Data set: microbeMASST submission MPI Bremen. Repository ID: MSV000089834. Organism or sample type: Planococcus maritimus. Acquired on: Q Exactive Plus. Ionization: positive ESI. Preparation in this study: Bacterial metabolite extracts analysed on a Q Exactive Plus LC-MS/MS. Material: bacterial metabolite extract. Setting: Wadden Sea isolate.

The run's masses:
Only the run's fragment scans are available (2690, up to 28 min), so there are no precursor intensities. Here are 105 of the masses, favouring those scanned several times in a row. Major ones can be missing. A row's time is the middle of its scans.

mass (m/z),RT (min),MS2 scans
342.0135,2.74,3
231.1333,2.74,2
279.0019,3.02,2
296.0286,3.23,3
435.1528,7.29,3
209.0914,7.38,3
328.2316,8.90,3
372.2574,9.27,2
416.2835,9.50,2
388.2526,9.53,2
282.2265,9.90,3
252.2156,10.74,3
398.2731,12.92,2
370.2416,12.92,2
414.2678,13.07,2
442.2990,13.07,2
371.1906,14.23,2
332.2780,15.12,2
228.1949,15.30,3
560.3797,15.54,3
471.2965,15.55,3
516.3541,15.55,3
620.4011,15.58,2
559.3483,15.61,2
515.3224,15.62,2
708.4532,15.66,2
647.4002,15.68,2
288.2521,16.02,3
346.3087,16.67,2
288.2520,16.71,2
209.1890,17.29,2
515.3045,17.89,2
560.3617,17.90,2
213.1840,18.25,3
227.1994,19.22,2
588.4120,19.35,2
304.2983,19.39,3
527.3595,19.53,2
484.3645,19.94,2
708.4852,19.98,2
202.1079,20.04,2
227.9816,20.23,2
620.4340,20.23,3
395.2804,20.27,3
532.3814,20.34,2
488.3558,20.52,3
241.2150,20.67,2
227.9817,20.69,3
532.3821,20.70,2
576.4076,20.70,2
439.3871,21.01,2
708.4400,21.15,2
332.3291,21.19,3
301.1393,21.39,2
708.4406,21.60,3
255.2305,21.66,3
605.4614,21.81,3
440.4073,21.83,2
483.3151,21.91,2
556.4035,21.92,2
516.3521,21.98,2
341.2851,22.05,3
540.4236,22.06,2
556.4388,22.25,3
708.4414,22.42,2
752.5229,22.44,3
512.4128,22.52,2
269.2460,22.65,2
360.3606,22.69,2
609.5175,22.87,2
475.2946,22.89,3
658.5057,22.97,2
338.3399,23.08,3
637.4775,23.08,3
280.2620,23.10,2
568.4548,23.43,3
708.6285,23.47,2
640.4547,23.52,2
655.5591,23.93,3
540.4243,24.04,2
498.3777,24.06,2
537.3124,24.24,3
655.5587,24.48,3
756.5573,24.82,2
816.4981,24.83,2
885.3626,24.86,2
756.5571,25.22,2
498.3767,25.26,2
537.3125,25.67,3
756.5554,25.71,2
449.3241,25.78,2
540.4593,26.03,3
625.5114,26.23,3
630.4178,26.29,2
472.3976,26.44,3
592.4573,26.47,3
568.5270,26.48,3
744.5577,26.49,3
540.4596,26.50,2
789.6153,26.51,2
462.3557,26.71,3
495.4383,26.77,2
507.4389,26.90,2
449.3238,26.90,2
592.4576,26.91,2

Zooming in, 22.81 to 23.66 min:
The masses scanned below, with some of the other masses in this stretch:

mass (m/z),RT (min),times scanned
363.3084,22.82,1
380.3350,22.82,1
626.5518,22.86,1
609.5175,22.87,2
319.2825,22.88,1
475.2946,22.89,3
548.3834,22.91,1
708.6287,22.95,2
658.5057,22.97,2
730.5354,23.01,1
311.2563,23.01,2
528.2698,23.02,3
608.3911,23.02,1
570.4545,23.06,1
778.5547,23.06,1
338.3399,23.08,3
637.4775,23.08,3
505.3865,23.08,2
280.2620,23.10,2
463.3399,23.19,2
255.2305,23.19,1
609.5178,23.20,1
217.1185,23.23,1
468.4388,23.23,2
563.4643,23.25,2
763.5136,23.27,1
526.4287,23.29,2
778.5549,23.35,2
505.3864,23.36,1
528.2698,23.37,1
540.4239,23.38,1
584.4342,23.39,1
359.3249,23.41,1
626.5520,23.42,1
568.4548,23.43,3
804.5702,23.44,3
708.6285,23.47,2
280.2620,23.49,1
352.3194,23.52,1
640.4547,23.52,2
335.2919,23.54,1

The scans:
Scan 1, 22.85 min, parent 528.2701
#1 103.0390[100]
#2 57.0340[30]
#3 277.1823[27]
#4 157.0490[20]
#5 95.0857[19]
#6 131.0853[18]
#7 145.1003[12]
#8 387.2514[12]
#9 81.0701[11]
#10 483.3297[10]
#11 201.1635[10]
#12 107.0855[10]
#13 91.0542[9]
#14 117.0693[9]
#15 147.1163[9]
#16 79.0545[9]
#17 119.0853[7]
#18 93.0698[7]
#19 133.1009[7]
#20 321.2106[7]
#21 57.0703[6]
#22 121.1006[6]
Ion C26H43NO8P+, likely [M+H]+ of C26H42NO8P; structure open. Class: Glycerophospholipids.
Fragment ions:
  57.0340 C3H5O+
  57.0703 C4H9+
  79.0545 C6H7+
  81.0701 C6H9+
  91.0542 C7H7+
  93.0698 C7H9+
  95.0857 C7H11+
  103.0390 C4H7O3+
  107.0855 C8H11+
  117.0693 C9H9+
  119.0853 C9H11+
  121.1006 C9H13+
  131.0853 C10H11+
  133.1009 C10H13+
  145.1003 C11H13+
  147.1163 C11H15+
  157.0490 C7H9O4+
  201.1635 C15H21+
  277.1823 C20H23N+•
  387.2514 C24H35O4+ loss of C2H8NO4P

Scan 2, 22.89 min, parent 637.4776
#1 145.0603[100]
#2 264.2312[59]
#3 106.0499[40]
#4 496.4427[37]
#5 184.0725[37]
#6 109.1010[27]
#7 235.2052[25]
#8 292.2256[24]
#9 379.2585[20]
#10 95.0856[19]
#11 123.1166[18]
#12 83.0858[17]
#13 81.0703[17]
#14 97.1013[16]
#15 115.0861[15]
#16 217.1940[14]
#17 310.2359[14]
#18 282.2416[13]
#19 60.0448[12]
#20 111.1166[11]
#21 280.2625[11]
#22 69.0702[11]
Low-mass fragments fit 145.0603 C5H9N2O3+, 123.1166 C9H15+, 115.0861 C5H11N2O+, 111.1166 C8H15+, 109.1010 C8H13+, 106.0499 C3H8NO3+, 97.1013 C7H13+, 95.0856 C7H11+, 83.0858 C6H11+, 81.0703 C6H9+, 69.0702 C5H9+, 60.0448 C2H6NO+.

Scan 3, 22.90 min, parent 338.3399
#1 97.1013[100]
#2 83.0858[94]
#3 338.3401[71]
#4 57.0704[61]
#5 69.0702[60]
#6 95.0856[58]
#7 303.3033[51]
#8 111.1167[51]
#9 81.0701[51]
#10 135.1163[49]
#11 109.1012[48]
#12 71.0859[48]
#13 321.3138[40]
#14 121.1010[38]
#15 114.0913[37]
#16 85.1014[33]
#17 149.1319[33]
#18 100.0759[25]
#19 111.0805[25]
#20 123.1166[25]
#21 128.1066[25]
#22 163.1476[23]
Ion C22H44NO+, likely [M+H]+ of C22H43NO; structure open.
Fragment ions:
  57.0704 C4H9+
  69.0702 C5H9+
  71.0859 C5H11+
  81.0701 C6H9+
  83.0858 C6H11+
  85.1014 C6H13+
  95.0856 C7H11+
  97.1013 C7H13+
  100.0759 C5H10NO+
  109.1012 C8H13+
  111.0805 C7H11O+
  111.1167 C8H15+
  114.0913 C6H12NO+
  121.1010 C9H13+
  123.1166 C9H15+
  128.1066 C7H14NO+
  135.1163 C10H15+
  149.1319 C11H17+
  163.1476 C12H19+
  303.3033 C22H39+ loss of H2O + NH3
  321.3138 C22H41O+ loss of NH3
  338.3401 C22H44NO+ precursor

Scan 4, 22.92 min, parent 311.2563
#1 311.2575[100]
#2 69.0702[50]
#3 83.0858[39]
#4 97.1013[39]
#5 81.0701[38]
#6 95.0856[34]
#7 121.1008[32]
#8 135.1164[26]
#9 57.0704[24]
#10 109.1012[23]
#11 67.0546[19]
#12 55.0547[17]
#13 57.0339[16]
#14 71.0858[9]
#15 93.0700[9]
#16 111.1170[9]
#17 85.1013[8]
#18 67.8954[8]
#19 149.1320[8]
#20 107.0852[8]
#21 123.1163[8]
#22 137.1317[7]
Tentatively the lipid MG 16:1 (C19H36O4, [M+H-H2O]+).
Fragment ions:
  55.0547 C4H7+
  57.0339 C3H5O+
  57.0704 C4H9+
  67.0546 C5H7+
  69.0702 C5H9+
  71.0858 C5H11+
  81.0701 C6H9+
  83.0858 C6H11+
  85.1013 C6H13+
  93.0700 C7H9+
  95.0856 C7H11+
  97.1013 C7H13+
  107.0852 C8H11+
  109.1012 C8H13+
  111.1170 C8H15+
  121.1008 C9H13+ loss of C10H22O3
  123.1163 C9H15+ loss of C10H20O3
  135.1164 C10H15+ loss of C9H20O3
  137.1317 C10H17+ loss of C9H18O3
  149.1320 C11H17+ loss of C8H18O3
  311.2575 C19H35O3+ precursor

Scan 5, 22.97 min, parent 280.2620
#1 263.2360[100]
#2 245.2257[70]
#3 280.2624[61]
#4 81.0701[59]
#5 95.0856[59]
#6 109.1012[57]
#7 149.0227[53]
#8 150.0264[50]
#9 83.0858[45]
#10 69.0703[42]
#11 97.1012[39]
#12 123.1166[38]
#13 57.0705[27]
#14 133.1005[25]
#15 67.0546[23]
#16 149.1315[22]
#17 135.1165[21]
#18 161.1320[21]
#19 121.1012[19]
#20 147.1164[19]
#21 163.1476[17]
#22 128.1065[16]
Composition C18H34NO+; not identified further. Possibly formed in the source.
Fragment ions:
  57.0705 C4H9+
  67.0546 C5H7+
  69.0703 C5H9+
  81.0701 C6H9+ loss of C12H25NO
  83.0858 C6H11+ loss of C12H23NO
  95.0856 C7H11+ loss of C11H23NO
  97.1012 C7H13+ loss of C11H21NO
  109.1012 C8H13+ loss of C10H21NO
  121.1012 C9H13+ loss of C9H21NO
  123.1166 C9H15+ loss of C9H19NO
  128.1065 C7H14NO+ loss of C11H20
  133.1005 C10H13+
  135.1165 C10H15+ loss of C8H19NO
  147.1164 C11H15+
  149.1315 C11H17+ loss of C7H17NO
  163.1476 C12H19+ loss of C6H15NO
  245.2257 C18H29+ loss of H2O + NH3
  263.2360 C18H31O+ loss of NH3
  280.2624 C18H34NO+ precursor

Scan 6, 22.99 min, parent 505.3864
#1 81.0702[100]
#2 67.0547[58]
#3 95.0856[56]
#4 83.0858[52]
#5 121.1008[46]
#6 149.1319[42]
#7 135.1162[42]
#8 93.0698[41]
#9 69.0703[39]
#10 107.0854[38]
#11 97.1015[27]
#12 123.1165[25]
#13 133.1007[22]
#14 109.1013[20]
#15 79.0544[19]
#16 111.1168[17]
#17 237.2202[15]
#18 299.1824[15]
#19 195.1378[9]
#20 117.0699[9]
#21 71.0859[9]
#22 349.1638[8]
Ion formula probably C31H53O5+.
Fragment ions:
  67.0547 C5H7+
  69.0703 C5H9+
  71.0859 C5H11+
  79.0544 C6H7+
  81.0702 C6H9+
  83.0858 C6H11+
  93.0698 C7H9+
  95.0856 C7H11+
  97.1015 C7H13+
  107.0854 C8H11+
  109.1013 C8H13+
  111.1168 C8H15+
  117.0699 C9H9+
  121.1008 C9H13+
  123.1165 C9H15+
  133.1007 C10H13+
  135.1162 C10H15+
  149.1319 C11H17+
  195.1378 C12H19O2+
  237.2202 C16H29O+

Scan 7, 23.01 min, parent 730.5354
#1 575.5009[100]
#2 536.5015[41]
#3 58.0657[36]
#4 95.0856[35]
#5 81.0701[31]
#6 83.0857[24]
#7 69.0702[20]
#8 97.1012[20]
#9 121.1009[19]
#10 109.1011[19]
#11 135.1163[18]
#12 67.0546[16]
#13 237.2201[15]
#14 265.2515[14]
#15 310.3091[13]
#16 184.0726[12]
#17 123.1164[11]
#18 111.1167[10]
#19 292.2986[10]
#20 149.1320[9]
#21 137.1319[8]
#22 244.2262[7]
Ion formula probably C40H77NO8P+.
Fragment ions:
  58.0657 C3H8N+
  67.0546 C5H7+
  69.0702 C5H9+
  81.0701 C6H9+
  83.0857 C6H11+
  95.0856 C7H11+
  97.1012 C7H13+
  109.1011 C8H13+
  111.1167 C8H15+
  121.1009 C9H13+
  123.1164 C9H15+
  135.1163 C10H15+
  137.1319 C10H17+
  149.1320 C11H17+
  184.0726 C5H15NO4P+
  237.2201 C16H29O+
  244.2262 C14H30NO2+
  265.2515 C18H33O+
  292.2986 C20H38N+
  310.3091 C20H40NO+
  536.5015 C34H66NO3+ loss of C6H11O5P
  575.5009 C37H67O4+ loss of C3H10NO4P

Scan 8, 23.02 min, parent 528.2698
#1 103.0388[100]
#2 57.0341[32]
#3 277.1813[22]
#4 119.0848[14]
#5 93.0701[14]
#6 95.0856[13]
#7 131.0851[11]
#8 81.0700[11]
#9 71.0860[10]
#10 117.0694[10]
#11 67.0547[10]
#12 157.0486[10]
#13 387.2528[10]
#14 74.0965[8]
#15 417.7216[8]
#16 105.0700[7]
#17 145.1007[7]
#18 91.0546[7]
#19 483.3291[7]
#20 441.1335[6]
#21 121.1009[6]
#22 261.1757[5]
Ion C26H43NO8P+, likely [M+H]+ of C26H42NO8P; structure open. Class: Glycerophospholipids.
Fragment ions:
  57.0341 C3H5O+
  67.0547 C5H7+
  71.0860 C5H11+
  74.0965 C4H12N+
  81.0700 C6H9+
  91.0546 C7H7+
  93.0701 C7H9+
  95.0856 C7H11+
  103.0388 C4H7O3+
  105.0700 C8H9+
  117.0694 C9H9+
  119.0848 C9H11+
  121.1009 C9H13+
  131.0851 C10H11+
  145.1007 C11H13+
  157.0486 C7H9O4+
  277.1813 C20H23N+•
  387.2528 C24H35O4+ loss of C2H8NO4P

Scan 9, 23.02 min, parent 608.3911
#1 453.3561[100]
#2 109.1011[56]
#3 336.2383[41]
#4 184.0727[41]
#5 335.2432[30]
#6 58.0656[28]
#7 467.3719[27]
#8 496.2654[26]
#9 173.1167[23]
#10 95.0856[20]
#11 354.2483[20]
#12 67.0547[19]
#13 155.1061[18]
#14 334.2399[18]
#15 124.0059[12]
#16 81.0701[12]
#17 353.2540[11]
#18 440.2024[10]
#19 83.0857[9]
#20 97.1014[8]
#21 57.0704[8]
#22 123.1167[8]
Ion formula probably C30H59NO9P+. A better scan would help confirm this.
Fragment ions:
  57.0704 C4H9+
  58.0656 C3H8N+
  67.0547 C5H7+
  81.0701 C6H9+
  83.0857 C6H11+
  95.0856 C7H11+
  97.1014 C7H13+
  109.1011 C8H13+
  123.1167 C9H15+
  155.1061 C9H15O2+
  173.1167 C9H17O3+
  184.0727 C5H15NO4P+
  335.2432 C17H35O6+
  336.2383 C16H34NO6+
  440.2024 C18H35NO9P+ loss of C12H24
  453.3561 C27H49O5+ loss of C3H10NO4P
  467.3719 C28H51O5+ loss of C2H8NO4P
  496.2654 C22H43NO9P+ loss of C8H16

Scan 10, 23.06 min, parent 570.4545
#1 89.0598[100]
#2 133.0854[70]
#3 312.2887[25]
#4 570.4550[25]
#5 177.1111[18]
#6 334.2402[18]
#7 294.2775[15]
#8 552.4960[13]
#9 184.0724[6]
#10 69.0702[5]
Composition C29H64NO9+; not identified further.
Fragment ions:
  69.0702 C5H9+
  89.0598 C4H9O2+
  133.0854 C6H13O3+
  177.1111 C8H17O4+
  312.2887 C19H38NO2+
  570.4550 C29H64NO9+ precursor

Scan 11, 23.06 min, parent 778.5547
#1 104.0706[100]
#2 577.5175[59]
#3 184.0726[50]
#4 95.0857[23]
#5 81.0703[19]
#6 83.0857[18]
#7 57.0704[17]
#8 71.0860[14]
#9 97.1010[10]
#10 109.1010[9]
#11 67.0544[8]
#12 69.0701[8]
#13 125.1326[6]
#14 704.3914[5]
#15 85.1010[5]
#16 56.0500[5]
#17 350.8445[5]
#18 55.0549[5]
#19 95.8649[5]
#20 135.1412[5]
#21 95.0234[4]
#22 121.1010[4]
Ion formula probably C41H81NO10P+.
Ranked candidates for C41H80NO10P [M+H]+:
  CCCCCCCCC=CCCCCCCCC(=O)OC(COC(=O)CCCCCCCCCCCCCCC)COP(=O)(O)OCC(N)(CO)CO (18%)
  CCCCCCCCC=CCCCCCCCC(=O)OCC(COP(=O)(O)OCC(N)(CO)CO)OC(=O)CCCCCCCCCCCCCCC (7%)
  other (75%)
Fragment ions:
  55.0549 C4H7+
  56.0500 C3H6N+
  57.0704 C4H9+
  67.0544 C5H7+
  69.0701 C5H9+
  71.0860 C5H11+
  81.0703 C6H9+
  83.0857 C6H11+
  85.1010 C6H13+
  95.0857 C7H11+
  97.1010 C7H13+
  104.0706 C4H10NO2+
  109.1010 C8H13+
  121.1010 C9H13+
  125.1326 C9H17+
  184.0726 C5H15NO4P+
  577.5175 C37H69O4+

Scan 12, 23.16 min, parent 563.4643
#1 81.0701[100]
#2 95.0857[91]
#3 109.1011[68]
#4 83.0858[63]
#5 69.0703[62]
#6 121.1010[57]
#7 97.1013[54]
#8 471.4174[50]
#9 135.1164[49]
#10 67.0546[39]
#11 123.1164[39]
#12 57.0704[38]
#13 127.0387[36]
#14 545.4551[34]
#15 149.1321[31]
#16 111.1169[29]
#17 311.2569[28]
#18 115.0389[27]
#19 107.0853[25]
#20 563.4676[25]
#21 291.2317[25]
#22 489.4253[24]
Ion formula probably C35H63O5+.
Fragment ions:
  57.0704 C4H9+
  67.0546 C5H7+
  69.0703 C5H9+
  81.0701 C6H9+
  83.0858 C6H11+
  95.0857 C7H11+
  97.1013 C7H13+
  107.0853 C8H11+
  109.1011 C8H13+
  111.1169 C8H15+
  115.0389 C5H7O3+
  121.1010 C9H13+
  123.1164 C9H15+
  127.0387 C6H7O3+
  135.1164 C10H15+
  149.1321 C11H17+
  291.2317 C19H31O2+
  311.2569 C19H35O3+
  471.4174 C32H55O2+ loss of C3H8O3
  545.4551 C35H61O4+ loss of H2O
  563.4676 C35H63O5+ precursor

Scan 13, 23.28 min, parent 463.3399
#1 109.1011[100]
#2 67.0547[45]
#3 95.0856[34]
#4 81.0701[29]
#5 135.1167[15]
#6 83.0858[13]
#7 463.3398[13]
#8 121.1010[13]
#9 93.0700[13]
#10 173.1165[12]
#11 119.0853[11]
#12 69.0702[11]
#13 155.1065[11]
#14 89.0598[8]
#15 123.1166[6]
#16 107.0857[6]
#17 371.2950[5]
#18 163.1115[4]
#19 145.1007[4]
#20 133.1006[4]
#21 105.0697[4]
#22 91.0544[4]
Composition C28H47O5+; not identified further.
Fragment ions:
  67.0547 C5H7+
  69.0702 C5H9+
  81.0701 C6H9+
  83.0858 C6H11+
  91.0544 C7H7+
  93.0700 C7H9+
  95.0856 C7H11+
  105.0697 C8H9+
  107.0857 C8H11+
  109.1011 C8H13+
  119.0853 C9H11+
  121.1010 C9H13+
  123.1166 C9H15+
  133.1006 C10H13+
  135.1167 C10H15+
  145.1007 C11H13+
  155.1065 C9H15O2+
  163.1115 C11H15O+
  173.1165 C9H17O3+
  371.2950 C25H39O2+ loss of C3H8O3
  463.3398 C28H47O5+ precursor

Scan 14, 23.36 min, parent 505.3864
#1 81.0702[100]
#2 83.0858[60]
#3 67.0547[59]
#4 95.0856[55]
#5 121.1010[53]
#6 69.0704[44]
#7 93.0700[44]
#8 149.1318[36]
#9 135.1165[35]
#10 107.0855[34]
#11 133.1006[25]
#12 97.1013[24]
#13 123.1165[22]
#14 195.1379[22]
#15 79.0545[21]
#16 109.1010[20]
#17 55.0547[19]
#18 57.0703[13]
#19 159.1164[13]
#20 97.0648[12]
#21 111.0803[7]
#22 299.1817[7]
Composition C31H53O5+; not identified further. Class: Glycerolipids.
Fragment ions:
  55.0547 C4H7+
  57.0703 C4H9+
  67.0547 C5H7+
  69.0704 C5H9+
  79.0545 C6H7+
  81.0702 C6H9+
  83.0858 C6H11+
  93.0700 C7H9+
  95.0856 C7H11+
  97.0648 C6H9O+
  97.1013 C7H13+
  107.0855 C8H11+
  109.1010 C8H13+
  111.0803 C7H11O+
  121.1010 C9H13+
  123.1165 C9H15+
  133.1006 C10H13+
  135.1165 C10H15+
  149.1318 C11H17+
  159.1164 C12H15+
  195.1379 C12H19O2+

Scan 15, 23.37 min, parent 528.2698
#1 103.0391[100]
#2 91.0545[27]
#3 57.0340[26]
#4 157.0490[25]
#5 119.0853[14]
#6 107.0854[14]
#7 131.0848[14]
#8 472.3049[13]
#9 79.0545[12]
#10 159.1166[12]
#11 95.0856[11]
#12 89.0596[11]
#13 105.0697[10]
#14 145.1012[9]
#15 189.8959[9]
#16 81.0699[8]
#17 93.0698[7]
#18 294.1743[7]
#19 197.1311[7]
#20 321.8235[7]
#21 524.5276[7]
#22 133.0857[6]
Ion formula probably C26H43NO8P+.
Fragment ions:
  57.0340 C3H5O+
  79.0545 C6H7+
  81.0699 C6H9+
  89.0596 C4H9O2+
  91.0545 C7H7+
  93.0698 C7H9+
  95.0856 C7H11+
  103.0391 C4H7O3+
  105.0697 C8H9+
  107.0854 C8H11+
  119.0853 C9H11+
  131.0848 C10H11+
  133.0857 C6H13O3+
  145.1012 C11H13+
  157.0490 C7H9O4+
  159.1166 C12H15+

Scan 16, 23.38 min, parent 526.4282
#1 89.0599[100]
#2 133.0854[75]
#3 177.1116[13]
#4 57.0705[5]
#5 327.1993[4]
Ion C27H60NO8+, likely [M+NH4]+ of C27H56O8; structure open.
Ranked candidates for C27H56O8 [M+NH4]+:
  CCCCCCCCCCCCCOCCOCCOCCOCCOCCOCCOCCO (19%)
  CCCCCCCCCCCC(C)OCCOCCOCCOCCOCCOCCOCCO (in silico) (10%)
  other (71%)
Fragment ions:
  57.0705 C4H9+

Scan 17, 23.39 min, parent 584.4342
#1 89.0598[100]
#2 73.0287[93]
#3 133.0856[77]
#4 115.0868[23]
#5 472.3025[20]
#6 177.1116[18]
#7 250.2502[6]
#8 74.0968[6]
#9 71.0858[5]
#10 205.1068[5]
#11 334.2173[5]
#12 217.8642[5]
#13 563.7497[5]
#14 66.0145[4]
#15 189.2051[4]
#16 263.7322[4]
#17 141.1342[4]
Composition C29H62NO10+; not identified further.
Fragment ions:
  71.0858 C5H11+
  73.0287 C3H5O2+
  89.0598 C4H9O2+
  133.0856 C6H13O3+
  177.1116 C8H17O4+
  205.1068 C9H17O5+

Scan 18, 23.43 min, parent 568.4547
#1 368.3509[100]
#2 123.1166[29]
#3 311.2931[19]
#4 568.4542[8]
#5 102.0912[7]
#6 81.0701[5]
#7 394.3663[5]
Composition C33H62NO6+; not identified further.
Fragment ions:
  81.0701 C6H9+
  102.0912 C5H12NO+
  123.1166 C9H15+
  311.2931 C20H39O2+
  368.3509 C23H46NO2+
  394.3663 C25H48NO2+ loss of C8H14O4
  568.4542 C33H62NO6+ precursor

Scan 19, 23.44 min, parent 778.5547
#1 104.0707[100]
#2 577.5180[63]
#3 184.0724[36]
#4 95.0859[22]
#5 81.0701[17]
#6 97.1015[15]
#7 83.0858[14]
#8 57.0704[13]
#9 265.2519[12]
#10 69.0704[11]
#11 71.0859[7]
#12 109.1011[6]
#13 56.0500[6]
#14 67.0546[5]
Ion formula probably C41H81NO10P+.
Ranked candidates for C41H80NO10P [M+H]+:
  CCCCCCCCC=CCCCCCCCC(=O)OC(COC(=O)CCCCCCCCCCCCCCC)COP(=O)(O)OCC(N)(CO)CO (18%)
  CCCCCCCCC=CCCCCCCCC(=O)OCC(COP(=O)(O)OCC(N)(CO)CO)OC(=O)CCCCCCCCCCCCCCC (7%)
  other (75%)
Fragment ions:
  56.0500 C3H6N+
  57.0704 C4H9+
  67.0546 C5H7+
  69.0704 C5H9+
  71.0859 C5H11+
  81.0701 C6H9+
  83.0858 C6H11+
  95.0859 C7H11+
  97.1015 C7H13+
  104.0707 C4H10NO2+
  109.1011 C8H13+
  184.0724 C5H15NO4P+
  265.2519 C18H33O+
  577.5180 C37H69O4+

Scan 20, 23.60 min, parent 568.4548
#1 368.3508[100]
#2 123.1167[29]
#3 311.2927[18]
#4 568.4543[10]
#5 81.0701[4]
Ion C33H62NO6+, likely [M+H]+ of C33H61NO6; structure open.
Ranked candidates for C33H61NO6 [M+H]+:
  CCCCCCCCCCCCCCCCCC(=O)OCCN1C(C)(C)CC(OC(=O)CCC(=O)O)CC1(C)C (in silico) (22%)
  other (78%)
Fragment ions:
  81.0701 C6H9+
  123.1167 C9H15+
  368.3508 C23H46NO2+
  568.4543 C33H62NO6+ precursor

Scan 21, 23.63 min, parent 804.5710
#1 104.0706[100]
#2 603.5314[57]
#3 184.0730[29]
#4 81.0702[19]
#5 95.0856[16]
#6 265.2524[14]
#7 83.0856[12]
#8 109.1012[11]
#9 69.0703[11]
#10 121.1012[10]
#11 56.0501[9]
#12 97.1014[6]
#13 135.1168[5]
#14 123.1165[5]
Ion C43H83NO10P+, likely [M+H]+ of C43H82NO10P; structure open.
Fragment ions:
  56.0501 C3H6N+
  69.0703 C5H9+
  81.0702 C6H9+
  83.0856 C6H11+
  95.0856 C7H11+
  97.1014 C7H13+
  104.0706 C4H10NO2+
  109.1012 C8H13+
  121.1012 C9H13+
  123.1165 C9H15+
  135.1168 C10H15+
  184.0730 C5H15NO4P+
  265.2524 C18H33O+

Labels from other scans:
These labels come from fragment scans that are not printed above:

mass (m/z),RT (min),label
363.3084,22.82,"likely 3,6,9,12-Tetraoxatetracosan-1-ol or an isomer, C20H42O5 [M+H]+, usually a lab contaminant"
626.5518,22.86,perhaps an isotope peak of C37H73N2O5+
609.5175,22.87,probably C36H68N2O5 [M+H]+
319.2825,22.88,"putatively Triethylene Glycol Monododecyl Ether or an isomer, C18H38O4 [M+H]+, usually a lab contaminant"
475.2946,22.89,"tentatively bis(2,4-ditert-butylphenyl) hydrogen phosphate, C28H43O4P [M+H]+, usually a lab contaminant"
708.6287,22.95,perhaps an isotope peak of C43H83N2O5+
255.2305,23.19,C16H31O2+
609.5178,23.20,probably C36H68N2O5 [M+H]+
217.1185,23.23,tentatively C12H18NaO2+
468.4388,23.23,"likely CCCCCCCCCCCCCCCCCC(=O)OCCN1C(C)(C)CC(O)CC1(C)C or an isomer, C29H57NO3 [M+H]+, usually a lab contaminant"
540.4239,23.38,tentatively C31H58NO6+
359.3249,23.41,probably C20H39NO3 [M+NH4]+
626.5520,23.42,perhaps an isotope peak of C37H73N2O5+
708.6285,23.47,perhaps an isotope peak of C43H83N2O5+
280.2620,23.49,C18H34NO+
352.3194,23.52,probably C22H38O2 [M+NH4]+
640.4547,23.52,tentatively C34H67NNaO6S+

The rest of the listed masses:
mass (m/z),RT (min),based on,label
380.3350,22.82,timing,"probably [M+NH4]+ of the molecule that gives 363.3084 (likely 3,6,9,12-Tetraoxatetracosan-1-ol or an isomer), usually a lab contaminant"
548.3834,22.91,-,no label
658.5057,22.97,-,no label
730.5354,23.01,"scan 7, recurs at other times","tentatively C40H77NO8P+ (perhaps background, or a peak's tail)"
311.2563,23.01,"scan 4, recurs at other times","tentatively MG 16:1, C19H36O4 [M+H-H2O]+ (perhaps background, or a peak's tail)"
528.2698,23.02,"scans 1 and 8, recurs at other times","probably C26H42NO8P [M+H]+ (perhaps background, or a peak's tail)"
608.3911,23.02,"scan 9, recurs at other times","tentatively C30H59NO9P+ (perhaps background, or a peak's tail)"
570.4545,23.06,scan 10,C29H64NO9+
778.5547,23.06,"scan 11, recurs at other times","tentatively C41H81NO10P+ (perhaps background, or a peak's tail)"
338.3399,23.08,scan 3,probably C22H43NO [M+H]+
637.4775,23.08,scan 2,no label
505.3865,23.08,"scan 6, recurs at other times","tentatively C31H53O5+ (perhaps background, or a peak's tail)"
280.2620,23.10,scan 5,C18H34NO+
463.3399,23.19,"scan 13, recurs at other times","C28H47O5+ (perhaps background, or a peak's tail)"
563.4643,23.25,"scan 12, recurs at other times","tentatively C35H63O5+ (perhaps background, or a peak's tail)"
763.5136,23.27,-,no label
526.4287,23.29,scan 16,probably C27H56O8 [M+NH4]+
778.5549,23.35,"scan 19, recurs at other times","tentatively C41H81NO10P+ (perhaps background, or a peak's tail)"
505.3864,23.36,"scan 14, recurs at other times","C31H53O5+ (perhaps background, or a peak's tail)"
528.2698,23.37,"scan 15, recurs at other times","tentatively C26H43NO8P+ (perhaps background, or a peak's tail)"
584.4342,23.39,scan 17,C29H62NO10+
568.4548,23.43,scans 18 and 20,probably C33H61NO6 [M+H]+
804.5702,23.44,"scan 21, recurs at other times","probably C43H82NO10P [M+H]+ (perhaps background, or a peak's tail)"
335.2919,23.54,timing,probably [M+H]+ of the molecule that gives 352.3194 (C22H38O2)

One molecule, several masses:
- At 22.82 min, 2 masses probably come from one molecule, likely 3,6,9,12-Tetraoxatetracosan-1-ol or an isomer (C20H42O5), usually a lab contaminant: 363.3084 [M+H]+ and 380.3350 [M+NH4]+.
- At 23.52 min, 2 masses probably come from one molecule, C22H38O2: 352.3194 [M+NH4]+ and 335.2919 [M+H]+.